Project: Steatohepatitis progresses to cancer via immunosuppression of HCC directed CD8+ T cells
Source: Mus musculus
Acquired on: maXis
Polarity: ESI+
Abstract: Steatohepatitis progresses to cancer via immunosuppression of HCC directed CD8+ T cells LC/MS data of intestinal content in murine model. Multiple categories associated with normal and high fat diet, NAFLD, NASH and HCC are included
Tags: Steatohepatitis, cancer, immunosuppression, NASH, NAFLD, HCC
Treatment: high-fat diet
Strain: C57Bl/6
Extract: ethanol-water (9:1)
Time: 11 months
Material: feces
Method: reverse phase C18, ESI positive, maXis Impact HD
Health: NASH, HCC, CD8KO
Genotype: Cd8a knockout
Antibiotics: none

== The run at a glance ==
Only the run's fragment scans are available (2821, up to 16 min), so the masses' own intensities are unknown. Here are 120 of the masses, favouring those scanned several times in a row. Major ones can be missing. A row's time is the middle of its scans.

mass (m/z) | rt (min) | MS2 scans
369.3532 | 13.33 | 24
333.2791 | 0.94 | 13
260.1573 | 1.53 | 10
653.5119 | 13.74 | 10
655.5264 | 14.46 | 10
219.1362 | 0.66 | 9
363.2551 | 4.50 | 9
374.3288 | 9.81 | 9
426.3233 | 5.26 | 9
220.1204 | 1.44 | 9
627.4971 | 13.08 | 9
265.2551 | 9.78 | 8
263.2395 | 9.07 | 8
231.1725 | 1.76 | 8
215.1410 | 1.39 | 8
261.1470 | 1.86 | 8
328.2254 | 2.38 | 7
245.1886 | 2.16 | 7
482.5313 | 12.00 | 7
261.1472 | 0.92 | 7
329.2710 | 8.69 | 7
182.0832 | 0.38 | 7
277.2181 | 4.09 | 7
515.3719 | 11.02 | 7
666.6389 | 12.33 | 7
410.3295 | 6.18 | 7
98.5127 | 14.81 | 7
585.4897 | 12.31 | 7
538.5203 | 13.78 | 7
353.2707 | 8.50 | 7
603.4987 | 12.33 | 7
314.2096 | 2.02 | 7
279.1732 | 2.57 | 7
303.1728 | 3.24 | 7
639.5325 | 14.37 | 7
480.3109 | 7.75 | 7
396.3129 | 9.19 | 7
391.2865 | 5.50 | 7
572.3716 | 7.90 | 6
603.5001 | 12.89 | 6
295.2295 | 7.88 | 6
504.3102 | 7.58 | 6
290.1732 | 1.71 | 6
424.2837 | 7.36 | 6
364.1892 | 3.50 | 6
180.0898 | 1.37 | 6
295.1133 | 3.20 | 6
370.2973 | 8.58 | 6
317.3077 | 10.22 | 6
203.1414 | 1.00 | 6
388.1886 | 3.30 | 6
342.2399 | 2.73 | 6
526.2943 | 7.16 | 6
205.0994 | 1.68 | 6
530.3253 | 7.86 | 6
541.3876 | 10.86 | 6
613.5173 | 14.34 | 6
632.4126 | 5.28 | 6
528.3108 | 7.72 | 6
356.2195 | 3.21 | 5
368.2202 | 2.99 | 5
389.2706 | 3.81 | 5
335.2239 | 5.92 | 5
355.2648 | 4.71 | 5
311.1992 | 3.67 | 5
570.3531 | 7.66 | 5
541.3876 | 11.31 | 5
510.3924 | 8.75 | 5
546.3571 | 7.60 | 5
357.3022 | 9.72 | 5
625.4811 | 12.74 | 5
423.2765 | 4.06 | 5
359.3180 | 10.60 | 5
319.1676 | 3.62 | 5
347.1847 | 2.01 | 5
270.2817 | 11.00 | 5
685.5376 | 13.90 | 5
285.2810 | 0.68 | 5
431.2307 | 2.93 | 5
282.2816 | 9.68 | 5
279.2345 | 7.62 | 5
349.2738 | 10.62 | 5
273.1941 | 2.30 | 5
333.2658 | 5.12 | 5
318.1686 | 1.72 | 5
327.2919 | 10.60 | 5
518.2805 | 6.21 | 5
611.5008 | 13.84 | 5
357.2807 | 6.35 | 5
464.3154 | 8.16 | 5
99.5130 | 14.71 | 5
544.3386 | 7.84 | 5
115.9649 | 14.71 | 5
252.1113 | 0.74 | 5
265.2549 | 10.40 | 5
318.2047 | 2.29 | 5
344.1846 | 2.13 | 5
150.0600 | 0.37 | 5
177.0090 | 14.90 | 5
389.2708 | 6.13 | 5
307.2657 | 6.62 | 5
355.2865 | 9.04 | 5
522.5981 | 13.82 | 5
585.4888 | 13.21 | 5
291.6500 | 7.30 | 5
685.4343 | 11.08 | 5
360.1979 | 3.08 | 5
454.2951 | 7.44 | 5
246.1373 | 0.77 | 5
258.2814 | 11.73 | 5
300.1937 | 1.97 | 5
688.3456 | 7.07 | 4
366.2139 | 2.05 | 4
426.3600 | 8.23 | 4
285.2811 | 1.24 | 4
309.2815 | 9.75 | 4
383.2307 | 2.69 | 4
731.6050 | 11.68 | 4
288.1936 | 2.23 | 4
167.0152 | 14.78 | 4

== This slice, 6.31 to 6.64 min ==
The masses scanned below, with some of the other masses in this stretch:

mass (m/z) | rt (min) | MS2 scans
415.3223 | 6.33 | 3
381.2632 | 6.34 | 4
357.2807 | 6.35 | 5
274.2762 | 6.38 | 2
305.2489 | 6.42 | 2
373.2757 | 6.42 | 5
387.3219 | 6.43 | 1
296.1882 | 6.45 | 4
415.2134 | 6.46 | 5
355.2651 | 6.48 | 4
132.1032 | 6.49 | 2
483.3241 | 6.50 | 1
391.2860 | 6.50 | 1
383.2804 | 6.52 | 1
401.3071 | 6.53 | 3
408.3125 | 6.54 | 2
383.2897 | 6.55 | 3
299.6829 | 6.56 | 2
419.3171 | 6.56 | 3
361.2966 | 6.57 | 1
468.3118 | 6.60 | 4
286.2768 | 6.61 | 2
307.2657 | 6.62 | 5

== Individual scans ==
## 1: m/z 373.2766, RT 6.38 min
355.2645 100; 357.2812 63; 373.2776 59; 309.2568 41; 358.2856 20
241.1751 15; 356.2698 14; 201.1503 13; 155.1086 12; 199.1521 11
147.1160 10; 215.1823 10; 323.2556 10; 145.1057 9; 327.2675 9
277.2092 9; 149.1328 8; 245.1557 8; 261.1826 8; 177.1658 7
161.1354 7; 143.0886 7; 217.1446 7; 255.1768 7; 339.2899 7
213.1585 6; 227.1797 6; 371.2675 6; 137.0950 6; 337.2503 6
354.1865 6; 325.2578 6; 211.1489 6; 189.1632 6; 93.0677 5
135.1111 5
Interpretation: Composition C24H37O3+; not identified further. Class: Steroids and steroid derivatives.
Peak formulas, by exact mass:
373.2776 C24H37O3+ precursor
355.2645 C24H35O2+
327.2675 C23H35O+
325.2578 C23H33O+
309.2568 C23H33+
255.1768 C18H23O+
245.1557 C16H21O2+
227.1797 C17H23+
215.1823 C16H23+
211.1489 C16H19+
201.1503 C11H21O3+
189.1632 C14H21+
177.1658 C13H21+
155.1086 C9H15O2+
149.1328 C11H17+
147.1160 C11H15+
137.0950 C9H13O+

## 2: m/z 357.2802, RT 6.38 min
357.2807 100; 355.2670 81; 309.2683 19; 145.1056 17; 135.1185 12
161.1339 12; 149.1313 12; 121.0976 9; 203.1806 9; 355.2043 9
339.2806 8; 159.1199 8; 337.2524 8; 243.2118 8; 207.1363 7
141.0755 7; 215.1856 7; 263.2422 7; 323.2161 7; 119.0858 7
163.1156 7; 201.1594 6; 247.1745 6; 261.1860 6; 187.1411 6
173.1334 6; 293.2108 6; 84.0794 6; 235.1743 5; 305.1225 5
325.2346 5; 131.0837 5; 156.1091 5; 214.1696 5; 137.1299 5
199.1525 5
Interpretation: Ion formula probably C24H37O2+.

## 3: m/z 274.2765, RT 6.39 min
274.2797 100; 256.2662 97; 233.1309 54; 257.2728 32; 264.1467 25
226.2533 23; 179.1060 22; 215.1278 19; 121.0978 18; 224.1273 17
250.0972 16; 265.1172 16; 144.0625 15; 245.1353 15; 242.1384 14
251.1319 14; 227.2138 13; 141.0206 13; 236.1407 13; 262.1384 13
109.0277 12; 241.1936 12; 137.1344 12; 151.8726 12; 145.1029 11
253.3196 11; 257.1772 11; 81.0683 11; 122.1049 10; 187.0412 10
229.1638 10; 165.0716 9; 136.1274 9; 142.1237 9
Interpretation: Neutral losses: H2O to 256.2662.

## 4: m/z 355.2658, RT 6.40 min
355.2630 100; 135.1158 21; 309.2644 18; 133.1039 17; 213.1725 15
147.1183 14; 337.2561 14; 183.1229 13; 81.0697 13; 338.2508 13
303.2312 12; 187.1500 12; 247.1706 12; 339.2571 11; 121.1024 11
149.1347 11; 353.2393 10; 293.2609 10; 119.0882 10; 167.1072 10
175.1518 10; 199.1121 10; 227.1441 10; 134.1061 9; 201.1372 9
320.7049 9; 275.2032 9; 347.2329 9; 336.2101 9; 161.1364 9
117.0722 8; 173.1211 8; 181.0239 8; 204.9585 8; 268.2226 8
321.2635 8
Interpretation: Ion formula probably C24H35O2+.

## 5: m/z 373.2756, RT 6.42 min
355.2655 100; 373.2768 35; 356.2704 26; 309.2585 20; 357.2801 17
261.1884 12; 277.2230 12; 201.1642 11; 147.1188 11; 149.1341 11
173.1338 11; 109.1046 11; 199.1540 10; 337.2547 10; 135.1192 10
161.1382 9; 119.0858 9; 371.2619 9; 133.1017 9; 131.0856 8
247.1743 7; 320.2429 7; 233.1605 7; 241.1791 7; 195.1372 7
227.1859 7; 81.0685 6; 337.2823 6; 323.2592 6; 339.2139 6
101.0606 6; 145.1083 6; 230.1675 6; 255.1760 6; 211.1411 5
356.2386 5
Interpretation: Composition C24H37O3+; not identified further. Class: Steroids and steroid derivatives.
Peak formulas, by exact mass:
373.2768 C24H37O3+ precursor
355.2655 C24H35O2+
337.2547 C24H33O+
323.2592 C20H35O3+
309.2585 C23H33+
261.1884 C17H25O2+
255.1760 C18H23O+
241.1791 C14H25O3+
201.1642 C15H21+
195.1372 C12H19O2+
173.1338 C13H17+
149.1341 C11H17+
147.1188 C11H15+
135.1192 C10H15+
133.1017 C10H13+
131.0856 C10H11+
119.0858 C9H11+
101.0606 C5H9O2+
81.0685 C6H9+

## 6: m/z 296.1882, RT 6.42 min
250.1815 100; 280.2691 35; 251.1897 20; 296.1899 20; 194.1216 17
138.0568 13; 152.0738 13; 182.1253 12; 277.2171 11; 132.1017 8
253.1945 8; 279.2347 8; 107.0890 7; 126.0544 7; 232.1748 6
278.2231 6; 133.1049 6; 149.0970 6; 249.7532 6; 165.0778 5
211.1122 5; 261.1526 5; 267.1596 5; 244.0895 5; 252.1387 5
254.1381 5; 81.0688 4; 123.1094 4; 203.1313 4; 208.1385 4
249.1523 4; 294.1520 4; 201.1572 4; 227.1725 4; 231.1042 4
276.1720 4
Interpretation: C16H26NO4+; most likely C16H25NO4 as [M+H]+. No structure assigned. Class: Carboxylic acids and derivatives.
Peak formulas, by exact mass:
296.1899 C16H26NO4+ precursor
267.1596 C15H23O4+
261.1526 C16H21O3+
254.1381 C13H20NO4+
250.1815 C15H24NO2+
249.1523 C15H21O3+
211.1122 C15H15O+
149.0970 C10H13O+
138.0568 C7H8NO2+
132.1017 C6H14NO2+
126.0544 C6H8NO2+
81.0688 C6H9+

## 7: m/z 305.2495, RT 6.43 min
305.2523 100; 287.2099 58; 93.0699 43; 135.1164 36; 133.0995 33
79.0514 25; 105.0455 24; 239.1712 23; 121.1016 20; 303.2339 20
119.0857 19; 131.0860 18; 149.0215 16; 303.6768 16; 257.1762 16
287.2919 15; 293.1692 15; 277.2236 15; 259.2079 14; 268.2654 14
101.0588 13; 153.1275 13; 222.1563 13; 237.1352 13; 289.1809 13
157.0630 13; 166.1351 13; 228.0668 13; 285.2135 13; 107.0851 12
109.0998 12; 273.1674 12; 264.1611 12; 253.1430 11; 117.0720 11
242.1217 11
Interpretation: Ion formula probably C20H33O2+. Some main peaks are unassigned, so the spectrum may be mixed.

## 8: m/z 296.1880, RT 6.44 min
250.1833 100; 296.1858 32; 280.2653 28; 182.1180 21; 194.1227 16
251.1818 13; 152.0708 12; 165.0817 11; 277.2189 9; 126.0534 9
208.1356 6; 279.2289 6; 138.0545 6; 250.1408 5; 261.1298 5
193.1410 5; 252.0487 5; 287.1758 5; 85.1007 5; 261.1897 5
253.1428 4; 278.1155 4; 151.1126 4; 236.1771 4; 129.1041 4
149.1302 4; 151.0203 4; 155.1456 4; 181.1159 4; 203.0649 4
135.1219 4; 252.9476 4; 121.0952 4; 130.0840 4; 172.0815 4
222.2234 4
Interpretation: C16H26NO4+; most likely C16H25NO4 as [M+H]+. No structure assigned. Class: Carboxylic acids and derivatives.
Peak formulas, by exact mass:
296.1858 C16H26NO4+ precursor
253.1428 C14H21O4+
250.1833 C15H24NO2+
208.1356 C12H18NO2+
182.1180 C10H16NO2+
152.0708 C8H10NO2+
151.1126 C10H15O+
138.0545 C7H8NO2+
85.1007 C6H13+

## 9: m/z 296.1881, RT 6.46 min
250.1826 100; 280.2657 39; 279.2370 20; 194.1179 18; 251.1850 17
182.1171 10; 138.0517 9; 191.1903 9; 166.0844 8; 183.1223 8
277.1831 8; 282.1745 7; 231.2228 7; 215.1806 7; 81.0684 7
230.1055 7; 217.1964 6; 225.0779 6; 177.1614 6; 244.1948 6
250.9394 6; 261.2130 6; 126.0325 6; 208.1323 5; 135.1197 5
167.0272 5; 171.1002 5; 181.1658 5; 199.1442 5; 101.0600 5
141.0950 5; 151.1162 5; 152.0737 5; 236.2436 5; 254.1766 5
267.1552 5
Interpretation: C16H26NO4+; most likely C16H25NO4 as [M+H]+. No structure assigned.
Peak formulas, by exact mass:
282.1745 C15H24NO4+
254.1766 C14H24NO3+
250.1826 C15H24NO2+
208.1323 C12H18NO2+
194.1179 C11H16NO2+
182.1171 C10H16NO2+
101.0600 C5H9O2+
81.0684 C6H9+

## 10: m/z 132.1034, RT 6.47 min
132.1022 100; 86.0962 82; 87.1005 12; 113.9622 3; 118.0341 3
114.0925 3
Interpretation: Tentatively Leucine, CC(C)CC(N)C(=O)O or a related isomer (C6H13NO2, [M+H]+). Class: Carboxylic acids and derivatives.
Peak formulas, by exact mass:
132.1022 C6H14NO2+ precursor
86.0962 C5H12N+

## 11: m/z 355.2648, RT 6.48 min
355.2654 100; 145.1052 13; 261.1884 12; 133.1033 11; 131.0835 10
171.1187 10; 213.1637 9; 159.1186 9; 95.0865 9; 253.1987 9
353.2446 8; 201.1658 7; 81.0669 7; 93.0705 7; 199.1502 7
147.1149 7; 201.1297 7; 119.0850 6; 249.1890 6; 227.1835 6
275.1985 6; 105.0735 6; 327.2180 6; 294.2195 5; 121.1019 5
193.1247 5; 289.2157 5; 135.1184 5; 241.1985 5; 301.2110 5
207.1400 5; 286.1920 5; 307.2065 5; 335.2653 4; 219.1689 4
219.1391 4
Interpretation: Ion formula probably C24H35O2+.
Peak formulas, by exact mass:
355.2654 C24H35O2+ precursor
307.2065 C22H27O+
289.2157 C19H29O2+
261.1884 C17H25O2+
253.1987 C19H25+
249.1890 C16H25O2+
241.1985 C18H25+
219.1391 C14H19O2+
213.1637 C16H21+
207.1400 C13H19O2+
201.1658 C15H21+
201.1297 C14H17O+
199.1502 C15H19+
193.1247 C12H17O2+
171.1187 C13H15+
159.1186 C12H15+
135.1184 C10H15+
133.1033 C10H13+
121.1019 C9H13+
119.0850 C9H11+
95.0865 C7H11+
93.0705 C7H9+

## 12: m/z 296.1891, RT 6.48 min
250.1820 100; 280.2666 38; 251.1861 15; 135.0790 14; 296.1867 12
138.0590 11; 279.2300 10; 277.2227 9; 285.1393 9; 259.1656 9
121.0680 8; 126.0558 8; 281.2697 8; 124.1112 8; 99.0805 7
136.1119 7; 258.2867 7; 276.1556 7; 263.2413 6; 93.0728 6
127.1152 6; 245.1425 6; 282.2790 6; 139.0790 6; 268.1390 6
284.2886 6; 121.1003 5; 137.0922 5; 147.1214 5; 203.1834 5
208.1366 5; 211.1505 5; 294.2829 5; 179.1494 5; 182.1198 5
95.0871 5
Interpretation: C16H26NO4+; most likely C16H25NO4 as [M+H]+. No structure assigned.
Peak formulas, by exact mass:
296.1867 C16H26NO4+ precursor
250.1820 C15H24NO2+
208.1366 C12H18NO2+
182.1198 C10H16NO2+
136.1119 C9H14N+
126.0558 C6H8NO2+
124.1112 C8H14N+
121.1003 C9H13+
99.0805 C6H11O+
95.0871 C7H11+

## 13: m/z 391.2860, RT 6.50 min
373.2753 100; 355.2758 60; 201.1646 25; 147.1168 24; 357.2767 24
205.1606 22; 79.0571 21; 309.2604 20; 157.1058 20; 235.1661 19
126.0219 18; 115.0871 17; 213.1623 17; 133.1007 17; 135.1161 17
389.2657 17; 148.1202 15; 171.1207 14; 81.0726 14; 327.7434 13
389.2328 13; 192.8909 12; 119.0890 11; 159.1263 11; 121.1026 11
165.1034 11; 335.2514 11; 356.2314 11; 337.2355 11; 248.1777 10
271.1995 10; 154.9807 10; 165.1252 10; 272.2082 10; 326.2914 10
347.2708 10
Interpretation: Composition C24H39O4+; not identified further.

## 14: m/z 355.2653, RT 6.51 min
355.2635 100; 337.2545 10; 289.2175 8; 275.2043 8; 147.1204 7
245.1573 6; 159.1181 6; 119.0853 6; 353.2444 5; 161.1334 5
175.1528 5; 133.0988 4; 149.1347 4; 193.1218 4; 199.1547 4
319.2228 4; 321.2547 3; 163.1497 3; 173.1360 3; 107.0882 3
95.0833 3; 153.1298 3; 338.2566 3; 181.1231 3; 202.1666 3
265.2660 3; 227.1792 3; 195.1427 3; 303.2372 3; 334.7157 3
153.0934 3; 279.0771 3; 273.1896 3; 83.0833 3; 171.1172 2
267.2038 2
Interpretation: Composition C24H35O2+; not identified further.

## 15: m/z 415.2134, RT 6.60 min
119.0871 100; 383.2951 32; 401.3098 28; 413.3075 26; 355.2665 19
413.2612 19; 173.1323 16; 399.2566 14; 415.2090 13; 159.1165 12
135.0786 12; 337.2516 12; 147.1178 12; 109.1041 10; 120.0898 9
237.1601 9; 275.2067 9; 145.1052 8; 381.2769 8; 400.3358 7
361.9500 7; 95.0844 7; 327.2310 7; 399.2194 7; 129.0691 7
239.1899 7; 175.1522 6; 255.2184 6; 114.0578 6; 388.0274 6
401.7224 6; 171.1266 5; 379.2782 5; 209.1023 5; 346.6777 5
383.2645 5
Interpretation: Composition C24H31O6+; not identified further. A better scan would help confirm this.

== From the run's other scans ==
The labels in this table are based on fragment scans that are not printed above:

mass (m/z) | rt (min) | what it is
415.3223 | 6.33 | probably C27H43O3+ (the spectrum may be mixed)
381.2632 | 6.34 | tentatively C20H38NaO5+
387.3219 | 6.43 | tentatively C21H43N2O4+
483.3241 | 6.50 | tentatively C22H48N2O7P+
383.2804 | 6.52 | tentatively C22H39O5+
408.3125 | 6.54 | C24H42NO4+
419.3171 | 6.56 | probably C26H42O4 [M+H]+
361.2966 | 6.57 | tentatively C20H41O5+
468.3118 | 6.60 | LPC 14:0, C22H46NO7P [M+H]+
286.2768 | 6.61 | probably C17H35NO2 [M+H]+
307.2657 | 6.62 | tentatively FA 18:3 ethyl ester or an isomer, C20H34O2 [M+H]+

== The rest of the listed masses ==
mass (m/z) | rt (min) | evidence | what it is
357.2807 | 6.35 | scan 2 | tentatively C24H37O2+
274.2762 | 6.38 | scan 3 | unknown
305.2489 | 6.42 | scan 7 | tentatively C20H33O2+ (the spectrum may be mixed)
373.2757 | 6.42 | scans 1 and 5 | C24H37O3+
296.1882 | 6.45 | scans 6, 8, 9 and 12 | probably C16H25NO4 [M+H]+
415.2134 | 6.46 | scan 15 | probably C24H31O6+
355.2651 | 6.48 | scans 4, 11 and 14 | tentatively C24H35O2+
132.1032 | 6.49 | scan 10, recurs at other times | tentatively Leucine or an isomer, C6H13NO2 [M+H]+ (perhaps background, or a peak's tail)
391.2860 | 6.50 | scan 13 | probably C24H39O4+
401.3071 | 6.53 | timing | probably [M+H-H2O]+ of the molecule that gives 419.3171 (C26H42O4)
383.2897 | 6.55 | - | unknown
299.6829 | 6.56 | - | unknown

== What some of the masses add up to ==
- At 6.56 min, 2 masses probably come from one molecule, C26H42O4: 419.3171 [M+H]+ and 401.3071 [M+H-H2O]+.